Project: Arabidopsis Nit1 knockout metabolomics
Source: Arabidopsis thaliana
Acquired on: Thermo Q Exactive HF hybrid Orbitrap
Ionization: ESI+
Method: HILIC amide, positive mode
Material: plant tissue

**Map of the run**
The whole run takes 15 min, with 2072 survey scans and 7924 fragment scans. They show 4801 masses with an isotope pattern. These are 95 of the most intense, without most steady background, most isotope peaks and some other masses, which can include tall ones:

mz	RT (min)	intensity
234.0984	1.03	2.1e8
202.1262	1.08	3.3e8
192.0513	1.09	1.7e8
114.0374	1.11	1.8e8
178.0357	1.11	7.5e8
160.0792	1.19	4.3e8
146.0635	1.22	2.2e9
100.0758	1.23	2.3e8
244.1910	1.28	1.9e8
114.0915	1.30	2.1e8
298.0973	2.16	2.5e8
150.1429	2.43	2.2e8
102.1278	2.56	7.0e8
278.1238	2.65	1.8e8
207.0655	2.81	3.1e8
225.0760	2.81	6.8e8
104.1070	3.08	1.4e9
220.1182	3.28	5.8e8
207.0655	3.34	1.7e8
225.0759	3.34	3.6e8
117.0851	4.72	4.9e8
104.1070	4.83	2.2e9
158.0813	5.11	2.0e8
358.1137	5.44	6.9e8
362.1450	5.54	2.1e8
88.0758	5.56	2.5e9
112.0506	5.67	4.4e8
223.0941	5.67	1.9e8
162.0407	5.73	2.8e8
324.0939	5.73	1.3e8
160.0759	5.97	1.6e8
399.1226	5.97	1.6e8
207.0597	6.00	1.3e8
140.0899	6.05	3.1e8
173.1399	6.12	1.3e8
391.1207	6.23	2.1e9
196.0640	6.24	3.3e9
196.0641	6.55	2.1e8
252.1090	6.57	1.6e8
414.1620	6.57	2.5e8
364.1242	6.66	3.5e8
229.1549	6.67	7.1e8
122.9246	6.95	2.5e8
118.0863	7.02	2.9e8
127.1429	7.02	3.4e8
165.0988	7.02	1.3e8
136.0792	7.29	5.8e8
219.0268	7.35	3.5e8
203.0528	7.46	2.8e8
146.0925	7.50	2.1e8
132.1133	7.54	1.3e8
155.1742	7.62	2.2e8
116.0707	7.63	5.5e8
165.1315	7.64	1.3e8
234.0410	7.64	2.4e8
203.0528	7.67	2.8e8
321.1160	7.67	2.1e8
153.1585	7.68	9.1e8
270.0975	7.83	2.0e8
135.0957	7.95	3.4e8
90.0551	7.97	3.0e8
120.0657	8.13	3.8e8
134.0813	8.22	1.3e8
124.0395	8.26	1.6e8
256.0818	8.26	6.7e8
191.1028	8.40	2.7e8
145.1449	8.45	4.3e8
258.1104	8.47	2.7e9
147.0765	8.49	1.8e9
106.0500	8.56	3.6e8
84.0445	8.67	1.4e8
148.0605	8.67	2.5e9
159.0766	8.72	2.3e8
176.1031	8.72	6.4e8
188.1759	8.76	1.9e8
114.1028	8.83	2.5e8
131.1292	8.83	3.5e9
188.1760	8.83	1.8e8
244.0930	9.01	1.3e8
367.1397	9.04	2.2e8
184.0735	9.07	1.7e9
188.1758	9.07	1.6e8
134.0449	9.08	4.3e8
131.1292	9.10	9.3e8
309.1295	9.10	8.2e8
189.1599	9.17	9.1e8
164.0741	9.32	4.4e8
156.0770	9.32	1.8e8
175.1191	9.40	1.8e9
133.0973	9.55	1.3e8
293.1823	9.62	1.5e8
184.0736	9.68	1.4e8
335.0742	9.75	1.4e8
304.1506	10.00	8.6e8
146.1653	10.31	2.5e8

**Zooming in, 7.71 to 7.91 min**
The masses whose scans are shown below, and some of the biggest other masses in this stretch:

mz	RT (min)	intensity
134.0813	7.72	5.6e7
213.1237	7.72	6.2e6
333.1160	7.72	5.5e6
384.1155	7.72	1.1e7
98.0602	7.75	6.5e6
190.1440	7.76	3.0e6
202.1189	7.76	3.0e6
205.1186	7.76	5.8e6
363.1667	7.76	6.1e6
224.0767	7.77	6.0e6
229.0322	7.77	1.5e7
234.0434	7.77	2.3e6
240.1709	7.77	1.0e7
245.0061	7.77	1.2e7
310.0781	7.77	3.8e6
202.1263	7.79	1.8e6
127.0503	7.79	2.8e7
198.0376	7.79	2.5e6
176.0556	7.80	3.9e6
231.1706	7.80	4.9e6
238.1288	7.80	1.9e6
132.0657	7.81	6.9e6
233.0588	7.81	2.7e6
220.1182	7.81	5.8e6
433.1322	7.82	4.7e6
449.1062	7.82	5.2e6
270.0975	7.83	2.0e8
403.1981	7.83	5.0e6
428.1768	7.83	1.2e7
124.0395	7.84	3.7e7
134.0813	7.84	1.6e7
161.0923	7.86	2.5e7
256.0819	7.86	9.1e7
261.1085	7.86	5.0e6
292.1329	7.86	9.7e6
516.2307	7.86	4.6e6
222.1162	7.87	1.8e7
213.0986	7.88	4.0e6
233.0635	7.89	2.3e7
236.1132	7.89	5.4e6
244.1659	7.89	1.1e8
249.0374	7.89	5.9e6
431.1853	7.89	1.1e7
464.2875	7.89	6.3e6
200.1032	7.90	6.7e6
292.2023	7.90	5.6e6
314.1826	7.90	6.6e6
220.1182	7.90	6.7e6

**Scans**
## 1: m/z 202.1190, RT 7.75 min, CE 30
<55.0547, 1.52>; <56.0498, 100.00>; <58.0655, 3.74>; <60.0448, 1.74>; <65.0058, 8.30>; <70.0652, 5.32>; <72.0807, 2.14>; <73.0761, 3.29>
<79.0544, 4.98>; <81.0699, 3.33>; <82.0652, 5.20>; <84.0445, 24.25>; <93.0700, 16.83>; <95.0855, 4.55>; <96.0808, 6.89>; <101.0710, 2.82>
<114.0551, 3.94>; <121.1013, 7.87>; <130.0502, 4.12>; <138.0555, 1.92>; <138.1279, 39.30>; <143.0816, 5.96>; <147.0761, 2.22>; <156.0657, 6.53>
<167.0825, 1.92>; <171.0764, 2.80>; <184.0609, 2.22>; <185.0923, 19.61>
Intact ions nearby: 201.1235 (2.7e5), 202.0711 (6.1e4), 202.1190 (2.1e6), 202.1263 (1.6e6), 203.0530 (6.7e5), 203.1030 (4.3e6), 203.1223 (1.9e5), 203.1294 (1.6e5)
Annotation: Neutral losses: NH3 to 185.0923. Low-mass fragments fit 138.1279 C9H16N+, 121.1013 C9H13+, 93.0700 C7H9+, 84.0445 C4H6NO+, 56.0498 C3H6N+. Commonly read as 84.0445 (glutamate or glutamine fragment), though other structures fit.

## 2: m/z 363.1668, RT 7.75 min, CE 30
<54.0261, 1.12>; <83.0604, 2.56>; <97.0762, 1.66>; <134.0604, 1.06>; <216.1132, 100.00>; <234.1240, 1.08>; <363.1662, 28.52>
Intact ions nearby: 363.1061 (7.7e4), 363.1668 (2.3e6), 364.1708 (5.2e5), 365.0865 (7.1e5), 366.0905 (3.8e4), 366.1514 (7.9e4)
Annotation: C17H23N4O5+; most likely C17H22N4O5 as [M+H]+. No structure assigned. Class: Carboxylic acids and derivatives.

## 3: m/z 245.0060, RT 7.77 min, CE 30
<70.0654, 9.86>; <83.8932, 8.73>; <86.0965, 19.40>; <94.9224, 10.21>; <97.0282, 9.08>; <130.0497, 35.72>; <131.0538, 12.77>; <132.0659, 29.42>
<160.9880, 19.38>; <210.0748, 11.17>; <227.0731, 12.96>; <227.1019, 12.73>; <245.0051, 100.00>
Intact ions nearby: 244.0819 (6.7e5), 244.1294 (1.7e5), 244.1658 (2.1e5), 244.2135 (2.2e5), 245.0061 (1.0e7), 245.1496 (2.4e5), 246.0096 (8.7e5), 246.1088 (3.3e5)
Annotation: Not annotated.

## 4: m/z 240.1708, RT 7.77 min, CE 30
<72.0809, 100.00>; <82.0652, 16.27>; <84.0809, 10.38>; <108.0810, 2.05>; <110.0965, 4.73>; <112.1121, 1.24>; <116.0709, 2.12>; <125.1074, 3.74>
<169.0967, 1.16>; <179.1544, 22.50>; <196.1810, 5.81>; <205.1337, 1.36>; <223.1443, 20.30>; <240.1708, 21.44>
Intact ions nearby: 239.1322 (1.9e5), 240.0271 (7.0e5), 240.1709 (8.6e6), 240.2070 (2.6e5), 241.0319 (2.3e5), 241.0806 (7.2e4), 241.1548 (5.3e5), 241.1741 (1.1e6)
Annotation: C12H22N3O2+; most likely C12H21N3O2 as [M+H]+. No structure assigned.
Chance of each structure for C12H21N3O2 [M+H]+:
  NCCCCNCCCn1cccc1C(=O)O (in silico), p=0.14
  something else, p=0.86

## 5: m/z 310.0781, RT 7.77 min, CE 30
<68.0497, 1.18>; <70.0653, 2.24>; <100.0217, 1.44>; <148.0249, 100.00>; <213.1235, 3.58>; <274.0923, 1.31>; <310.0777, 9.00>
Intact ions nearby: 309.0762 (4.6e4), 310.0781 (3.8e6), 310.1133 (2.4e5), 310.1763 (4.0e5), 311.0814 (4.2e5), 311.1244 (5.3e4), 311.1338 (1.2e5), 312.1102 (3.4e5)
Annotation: Neutral losses: C6H10O5 to 148.0249. Best ion formula, uncertain: C11H20NO5S2+.
Chance of each structure for C11H19NO5S2 [M+H]+:
  CSC=CCC(=N)SC1OC(CO)C(O)C(O)C1O (in silico), p=0.12
  something else, p=0.88

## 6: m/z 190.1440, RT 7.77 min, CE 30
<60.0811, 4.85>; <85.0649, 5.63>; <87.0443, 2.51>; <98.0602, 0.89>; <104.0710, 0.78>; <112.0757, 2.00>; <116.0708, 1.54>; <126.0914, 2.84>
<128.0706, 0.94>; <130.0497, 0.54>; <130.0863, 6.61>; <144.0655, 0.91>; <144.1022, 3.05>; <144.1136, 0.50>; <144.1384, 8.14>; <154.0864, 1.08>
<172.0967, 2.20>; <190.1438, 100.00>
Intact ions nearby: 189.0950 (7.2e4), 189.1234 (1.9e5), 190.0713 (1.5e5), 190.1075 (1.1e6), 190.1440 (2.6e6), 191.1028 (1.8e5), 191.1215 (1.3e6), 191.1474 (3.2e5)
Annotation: Ion formula C9H20NO3+; adduct and structure open.

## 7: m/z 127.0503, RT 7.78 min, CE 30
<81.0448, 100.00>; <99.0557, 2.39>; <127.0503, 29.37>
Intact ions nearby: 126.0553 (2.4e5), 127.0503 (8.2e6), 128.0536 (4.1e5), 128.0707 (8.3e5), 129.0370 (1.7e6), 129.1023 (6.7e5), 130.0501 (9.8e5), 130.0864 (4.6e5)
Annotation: Neutral losses: CH2O2 to 81.0448. [M+H]+ of C5H6N2O2; best candidate, uncertain: 4-imidazoleacetic acid, O=C(O)Cc1cnc[nH]1.
Chance of each structure for C5H6N2O2 [M+H]+:
  4-imidazoleacetic acid, O=C(O)Cc1cnc[nH]1, p=0.56
  4,5-dihydropyrimidine-4-carboxylic acid, O=C(O)C1CC=NC=N1, p=0.12
  something else, p=0.32

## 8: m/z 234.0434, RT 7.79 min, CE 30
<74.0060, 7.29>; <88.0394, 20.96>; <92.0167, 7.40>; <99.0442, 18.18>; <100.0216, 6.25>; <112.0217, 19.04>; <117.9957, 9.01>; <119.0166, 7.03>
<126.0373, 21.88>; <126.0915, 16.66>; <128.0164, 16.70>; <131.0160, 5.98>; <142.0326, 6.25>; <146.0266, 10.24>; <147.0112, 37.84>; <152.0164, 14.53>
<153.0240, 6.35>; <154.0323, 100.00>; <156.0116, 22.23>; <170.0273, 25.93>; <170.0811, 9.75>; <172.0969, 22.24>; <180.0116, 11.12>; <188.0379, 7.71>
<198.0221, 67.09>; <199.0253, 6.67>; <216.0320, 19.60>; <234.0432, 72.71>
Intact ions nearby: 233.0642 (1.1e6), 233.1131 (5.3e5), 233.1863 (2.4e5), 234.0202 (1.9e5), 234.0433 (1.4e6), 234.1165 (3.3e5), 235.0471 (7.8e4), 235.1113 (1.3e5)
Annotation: Ion formula C8H12NO5S+; adduct and structure open.

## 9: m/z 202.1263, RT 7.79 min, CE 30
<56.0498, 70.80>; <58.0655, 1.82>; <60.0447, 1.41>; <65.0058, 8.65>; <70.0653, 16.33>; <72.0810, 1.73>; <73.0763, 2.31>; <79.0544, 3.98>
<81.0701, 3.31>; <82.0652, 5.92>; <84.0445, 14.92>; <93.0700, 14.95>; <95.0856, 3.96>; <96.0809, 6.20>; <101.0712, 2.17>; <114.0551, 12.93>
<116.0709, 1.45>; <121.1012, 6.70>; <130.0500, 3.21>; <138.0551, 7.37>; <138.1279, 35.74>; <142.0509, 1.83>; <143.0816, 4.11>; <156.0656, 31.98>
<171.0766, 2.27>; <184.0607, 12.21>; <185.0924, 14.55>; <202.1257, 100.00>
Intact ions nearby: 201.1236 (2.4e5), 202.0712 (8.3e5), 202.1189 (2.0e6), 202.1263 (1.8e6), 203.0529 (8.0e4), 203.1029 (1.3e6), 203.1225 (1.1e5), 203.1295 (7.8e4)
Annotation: [M+H]+ of C10H19NOS; best candidate, uncertain: 9-methanesulfinylnonanenitrile, C[S+]([O-])CCCCCCCCC#N. The spectrum may be mixed.
Chance of each structure for C10H19NOS [M+H]+:
  9-methanesulfinylnonanenitrile, C[S+]([O-])CCCCCCCCC#N, p=0.59
  something else, p=0.41

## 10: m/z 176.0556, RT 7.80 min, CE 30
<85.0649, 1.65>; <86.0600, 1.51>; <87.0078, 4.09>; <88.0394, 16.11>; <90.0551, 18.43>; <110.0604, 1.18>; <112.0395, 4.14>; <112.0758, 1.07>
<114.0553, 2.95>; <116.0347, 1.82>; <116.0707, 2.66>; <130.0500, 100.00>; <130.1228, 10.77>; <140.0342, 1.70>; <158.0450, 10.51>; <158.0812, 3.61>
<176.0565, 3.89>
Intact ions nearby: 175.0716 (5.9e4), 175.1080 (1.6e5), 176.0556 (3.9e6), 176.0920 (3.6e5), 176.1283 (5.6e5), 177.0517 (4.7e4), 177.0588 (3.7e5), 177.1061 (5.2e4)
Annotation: Neutral losses: H2O to 158.0450, CH2O2 to 130.0500, C3H2O3 to 90.0551. [M+H]+ of C6H9NO5; best candidate, uncertain: Alanine, N-(carboxyacetyl)-, CC(NC(=O)CC(=O)O)C(=O)O.
Chance of each structure for C6H9NO5 [M+H]+:
  Alanine, N-(carboxyacetyl)-, CC(NC(=O)CC(=O)O)C(=O)O, p=0.64
  3-hydroxy-2-(2-oxopropanoylamino)propanoic acid, CC(=O)C(=O)NC(CO)C(=O)O, p=0.05
  something else, p=0.31

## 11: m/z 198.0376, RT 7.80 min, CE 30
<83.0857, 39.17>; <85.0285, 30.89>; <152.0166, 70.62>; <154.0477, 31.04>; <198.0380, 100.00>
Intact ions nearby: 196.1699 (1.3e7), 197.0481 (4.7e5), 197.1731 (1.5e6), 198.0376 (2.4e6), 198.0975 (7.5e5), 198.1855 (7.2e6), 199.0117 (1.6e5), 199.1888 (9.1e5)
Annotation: Appears at about the same time as scan 10, and together they fit one molecule, C6H9NO5, as [M+H]+ there and [M+Na]+ here. So this ion is probably C6H9NNaO5+.

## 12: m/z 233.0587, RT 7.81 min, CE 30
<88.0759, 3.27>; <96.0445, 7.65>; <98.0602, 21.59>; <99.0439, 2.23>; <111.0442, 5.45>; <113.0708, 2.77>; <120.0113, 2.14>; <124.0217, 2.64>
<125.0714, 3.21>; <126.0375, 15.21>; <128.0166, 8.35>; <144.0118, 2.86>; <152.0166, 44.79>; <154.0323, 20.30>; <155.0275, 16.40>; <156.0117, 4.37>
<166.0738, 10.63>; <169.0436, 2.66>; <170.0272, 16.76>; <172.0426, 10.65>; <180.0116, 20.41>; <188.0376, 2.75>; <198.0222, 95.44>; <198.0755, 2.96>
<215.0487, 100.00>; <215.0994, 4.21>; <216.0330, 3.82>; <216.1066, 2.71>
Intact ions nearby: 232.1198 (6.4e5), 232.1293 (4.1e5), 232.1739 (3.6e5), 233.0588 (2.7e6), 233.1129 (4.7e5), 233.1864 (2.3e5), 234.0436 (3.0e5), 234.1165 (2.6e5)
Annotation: Neutral losses: H2O to 215.0487, H2O + NH3 to 198.0222. Low-mass fragments fit 111.0442 C6H7O2+, 98.0602 C5H8NO+, 96.0445 C5H6NO+. Ranked ion formulas (unconfirmed): C8H13N2O4S+ 0.85. The first would be C8H12N2O4S as [M+H]+.

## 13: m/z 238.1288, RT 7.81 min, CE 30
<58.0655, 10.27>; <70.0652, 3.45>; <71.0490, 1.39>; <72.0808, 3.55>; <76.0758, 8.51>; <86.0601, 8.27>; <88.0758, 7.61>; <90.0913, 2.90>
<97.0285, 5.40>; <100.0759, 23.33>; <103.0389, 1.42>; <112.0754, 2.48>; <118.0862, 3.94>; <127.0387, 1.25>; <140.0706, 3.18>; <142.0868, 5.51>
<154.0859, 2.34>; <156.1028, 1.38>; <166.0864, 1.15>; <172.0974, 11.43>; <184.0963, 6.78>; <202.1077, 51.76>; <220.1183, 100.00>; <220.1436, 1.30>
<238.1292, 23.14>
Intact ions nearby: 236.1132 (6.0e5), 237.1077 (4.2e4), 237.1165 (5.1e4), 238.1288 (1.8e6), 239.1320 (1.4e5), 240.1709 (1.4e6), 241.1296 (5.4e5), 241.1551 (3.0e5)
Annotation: C9H20NO6+; most likely C9H19NO6 as [M+H]+. No structure assigned. Class: Organooxygen compounds.
Chance of each structure for C9H19NO6 [M+H]+:
  CN(CCO)C1C(O)OC(CO)C(O)C1O, p=0.15
  CC(O)CNC(C=O)C(O)C(O)C(O)CO, p=0.06
  3-(3-aminopropoxy)-6-(hydroxymethyl)oxane-2,4,5-triol, NCCCOC1C(O)OC(CO)C(O)C1O, p=0.05
  something else, p=0.74

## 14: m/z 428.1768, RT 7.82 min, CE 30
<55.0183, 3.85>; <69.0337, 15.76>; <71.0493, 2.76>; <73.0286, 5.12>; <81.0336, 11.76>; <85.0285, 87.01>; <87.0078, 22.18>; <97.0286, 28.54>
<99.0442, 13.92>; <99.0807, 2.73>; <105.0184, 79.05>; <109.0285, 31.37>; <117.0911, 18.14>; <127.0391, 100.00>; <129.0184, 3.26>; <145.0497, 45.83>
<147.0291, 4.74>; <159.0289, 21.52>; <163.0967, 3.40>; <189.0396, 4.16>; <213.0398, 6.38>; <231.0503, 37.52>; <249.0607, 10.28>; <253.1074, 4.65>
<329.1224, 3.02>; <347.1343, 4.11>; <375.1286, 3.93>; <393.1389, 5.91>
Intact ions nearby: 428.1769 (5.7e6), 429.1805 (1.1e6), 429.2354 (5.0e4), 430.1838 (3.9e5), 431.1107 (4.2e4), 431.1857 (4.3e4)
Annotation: C16H30NO12+; most likely C16H26O12 as [M+NH4]+. No structure assigned.

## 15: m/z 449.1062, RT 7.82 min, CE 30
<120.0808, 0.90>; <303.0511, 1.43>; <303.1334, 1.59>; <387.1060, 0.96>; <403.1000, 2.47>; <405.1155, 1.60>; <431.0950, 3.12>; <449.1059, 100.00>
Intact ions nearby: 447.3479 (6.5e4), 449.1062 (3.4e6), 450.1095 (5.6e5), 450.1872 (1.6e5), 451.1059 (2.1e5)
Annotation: Elutes with scan 14, and the two masses fit one molecule, C16H26O12, as [M+NH4]+ there and [M+K]+ here. From this scan alone: Formula C15H16ClF3N8O3 ([M+H]+), rings plus double bonds: 10. No structure assigned.

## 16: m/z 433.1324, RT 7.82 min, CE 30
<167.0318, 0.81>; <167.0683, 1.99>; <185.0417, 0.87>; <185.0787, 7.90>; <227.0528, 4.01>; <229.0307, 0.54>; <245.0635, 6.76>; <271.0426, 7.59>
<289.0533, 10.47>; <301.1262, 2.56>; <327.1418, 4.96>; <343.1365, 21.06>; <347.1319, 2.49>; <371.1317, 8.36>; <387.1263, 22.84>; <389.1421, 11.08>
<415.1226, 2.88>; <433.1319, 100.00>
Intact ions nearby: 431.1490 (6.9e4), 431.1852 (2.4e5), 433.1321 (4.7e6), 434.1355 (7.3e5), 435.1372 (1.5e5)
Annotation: Elutes with scan 14, and together they fit one molecule, C16H26O12, as [M+NH4]+ there and [M+Na]+ here. That would make the ion C16H26NaO12+.

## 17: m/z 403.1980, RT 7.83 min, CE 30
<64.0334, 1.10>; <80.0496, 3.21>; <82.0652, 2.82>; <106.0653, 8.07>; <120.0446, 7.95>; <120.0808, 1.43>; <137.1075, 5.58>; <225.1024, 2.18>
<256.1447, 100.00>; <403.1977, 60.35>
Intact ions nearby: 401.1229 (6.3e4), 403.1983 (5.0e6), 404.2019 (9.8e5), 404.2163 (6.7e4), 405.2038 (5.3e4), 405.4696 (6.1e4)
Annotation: Low-mass fragments fit 137.1075 C8H13N2+, 106.0653 C7H8N+. Ranked ion formulas (unconfirmed): C20H27N4O5+ 0.89. The first would be C20H26N4O5 as [M+H]+.

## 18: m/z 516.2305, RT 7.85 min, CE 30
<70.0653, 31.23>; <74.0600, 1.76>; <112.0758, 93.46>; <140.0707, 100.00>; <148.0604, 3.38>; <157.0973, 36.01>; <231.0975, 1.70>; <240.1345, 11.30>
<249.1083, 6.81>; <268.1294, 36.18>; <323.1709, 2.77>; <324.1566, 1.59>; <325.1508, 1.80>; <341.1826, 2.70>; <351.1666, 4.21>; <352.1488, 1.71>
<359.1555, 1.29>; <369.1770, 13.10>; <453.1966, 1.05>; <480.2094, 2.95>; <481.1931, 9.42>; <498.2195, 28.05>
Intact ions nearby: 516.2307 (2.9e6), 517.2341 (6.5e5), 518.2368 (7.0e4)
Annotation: C21H34N5O10+; most likely C21H33N5O10 as [M+H]+. No structure assigned. Class: Polypeptides.
Chance of each structure for C21H33N5O10 [M+H]+:
  CC(=O)N1CCCC1C(=O)NC(CCC(N)=O)C(=O)NC(C(=O)NC(CCC(=O)O)C(=O)O)C(C)O (in silico), p=0.19
  something else, p=0.81

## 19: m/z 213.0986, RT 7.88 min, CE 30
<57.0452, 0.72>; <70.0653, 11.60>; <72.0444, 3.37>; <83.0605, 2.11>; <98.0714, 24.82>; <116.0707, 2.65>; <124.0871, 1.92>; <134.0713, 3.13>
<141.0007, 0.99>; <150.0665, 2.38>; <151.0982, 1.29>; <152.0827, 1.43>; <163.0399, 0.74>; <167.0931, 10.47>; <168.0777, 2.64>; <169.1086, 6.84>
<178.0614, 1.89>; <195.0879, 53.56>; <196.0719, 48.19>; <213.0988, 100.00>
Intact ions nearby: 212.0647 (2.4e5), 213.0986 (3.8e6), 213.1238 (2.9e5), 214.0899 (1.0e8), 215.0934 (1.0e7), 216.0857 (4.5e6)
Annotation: Ion formula C8H13N4O3+; adduct and structure open.

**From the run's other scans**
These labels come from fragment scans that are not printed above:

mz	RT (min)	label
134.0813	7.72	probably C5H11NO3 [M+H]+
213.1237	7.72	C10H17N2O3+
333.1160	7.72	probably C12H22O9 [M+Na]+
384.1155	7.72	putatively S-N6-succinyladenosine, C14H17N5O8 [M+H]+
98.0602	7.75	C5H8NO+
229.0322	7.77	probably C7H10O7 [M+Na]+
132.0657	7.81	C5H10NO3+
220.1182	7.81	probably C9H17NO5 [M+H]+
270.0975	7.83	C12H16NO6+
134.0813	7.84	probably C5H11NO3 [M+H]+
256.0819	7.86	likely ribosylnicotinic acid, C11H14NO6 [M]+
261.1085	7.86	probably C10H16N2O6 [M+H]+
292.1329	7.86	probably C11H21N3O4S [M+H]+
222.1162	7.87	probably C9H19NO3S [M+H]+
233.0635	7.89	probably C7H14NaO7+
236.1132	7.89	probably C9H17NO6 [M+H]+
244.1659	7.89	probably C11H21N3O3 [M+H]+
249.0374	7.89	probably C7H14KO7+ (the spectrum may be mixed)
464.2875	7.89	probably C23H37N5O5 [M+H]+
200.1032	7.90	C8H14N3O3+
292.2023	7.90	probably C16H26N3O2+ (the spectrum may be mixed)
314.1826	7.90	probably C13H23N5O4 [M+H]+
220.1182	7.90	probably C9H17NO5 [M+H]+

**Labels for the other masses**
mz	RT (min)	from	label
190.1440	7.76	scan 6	C9H20NO3+
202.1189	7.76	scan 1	no label
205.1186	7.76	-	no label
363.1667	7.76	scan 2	probably C17H22N4O5 [M+H]+
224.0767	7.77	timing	probably [M+NH4]+ of the molecule that gives 229.0322 (C7H10O7)
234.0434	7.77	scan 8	C8H12NO5S+
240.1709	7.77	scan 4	probably C12H21N3O2 [M+H]+
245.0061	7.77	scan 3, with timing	probably [M+K]+ of the molecule that gives 229.0322 (C7H10O7)
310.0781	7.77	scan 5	tentatively C11H20NO5S2+
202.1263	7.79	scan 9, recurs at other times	tentatively 9-methanesulfinylnonanenitrile, C10H19NOS [M+H]+ (the spectrum may be mixed) (perhaps background, or a peak's tail)
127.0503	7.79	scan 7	tentatively 4-imidazoleacetic acid, C5H6N2O2 [M+H]+
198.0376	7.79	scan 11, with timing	probably [M+Na]+ of the molecule that gives 176.0556 (tentatively Alanine, N-(carboxyacetyl)-)
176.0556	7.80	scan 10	tentatively Alanine, N-(carboxyacetyl)-, C6H9NO5 [M+H]+
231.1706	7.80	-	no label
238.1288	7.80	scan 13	probably C9H19NO6 [M+H]+
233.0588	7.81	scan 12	no label
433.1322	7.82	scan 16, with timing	probably [M+Na]+ of the molecule that gives 428.1768 (C16H26O12)
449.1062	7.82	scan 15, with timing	probably C15H16ClF3N8O3 [M+H]+, though it may just be [M+K]+ of the molecule that gives 428.1768 (C16H26O12)
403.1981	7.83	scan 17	no label
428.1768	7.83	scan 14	probably C16H26O12 [M+NH4]+
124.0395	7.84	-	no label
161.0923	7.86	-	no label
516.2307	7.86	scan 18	probably C21H33N5O10 [M+H]+
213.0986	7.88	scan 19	C8H13N4O3+
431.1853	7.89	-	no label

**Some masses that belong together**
- At 7.77 min, 3 masses probably come from one molecule, C7H10O7: 229.0322 [M+Na]+, 224.0767 [M+NH4]+ and 245.0061 [M+K]+.
- At 7.80 min, 2 masses probably come from one molecule, tentatively Alanine, N-(carboxyacetyl)- (C6H9NO5): 176.0556 [M+H]+ and 198.0376 [M+Na]+.
- At 7.83 min, 2 masses probably come from one molecule, C16H26O12: 428.1768 [M+NH4]+ and 433.1322 [M+Na]+.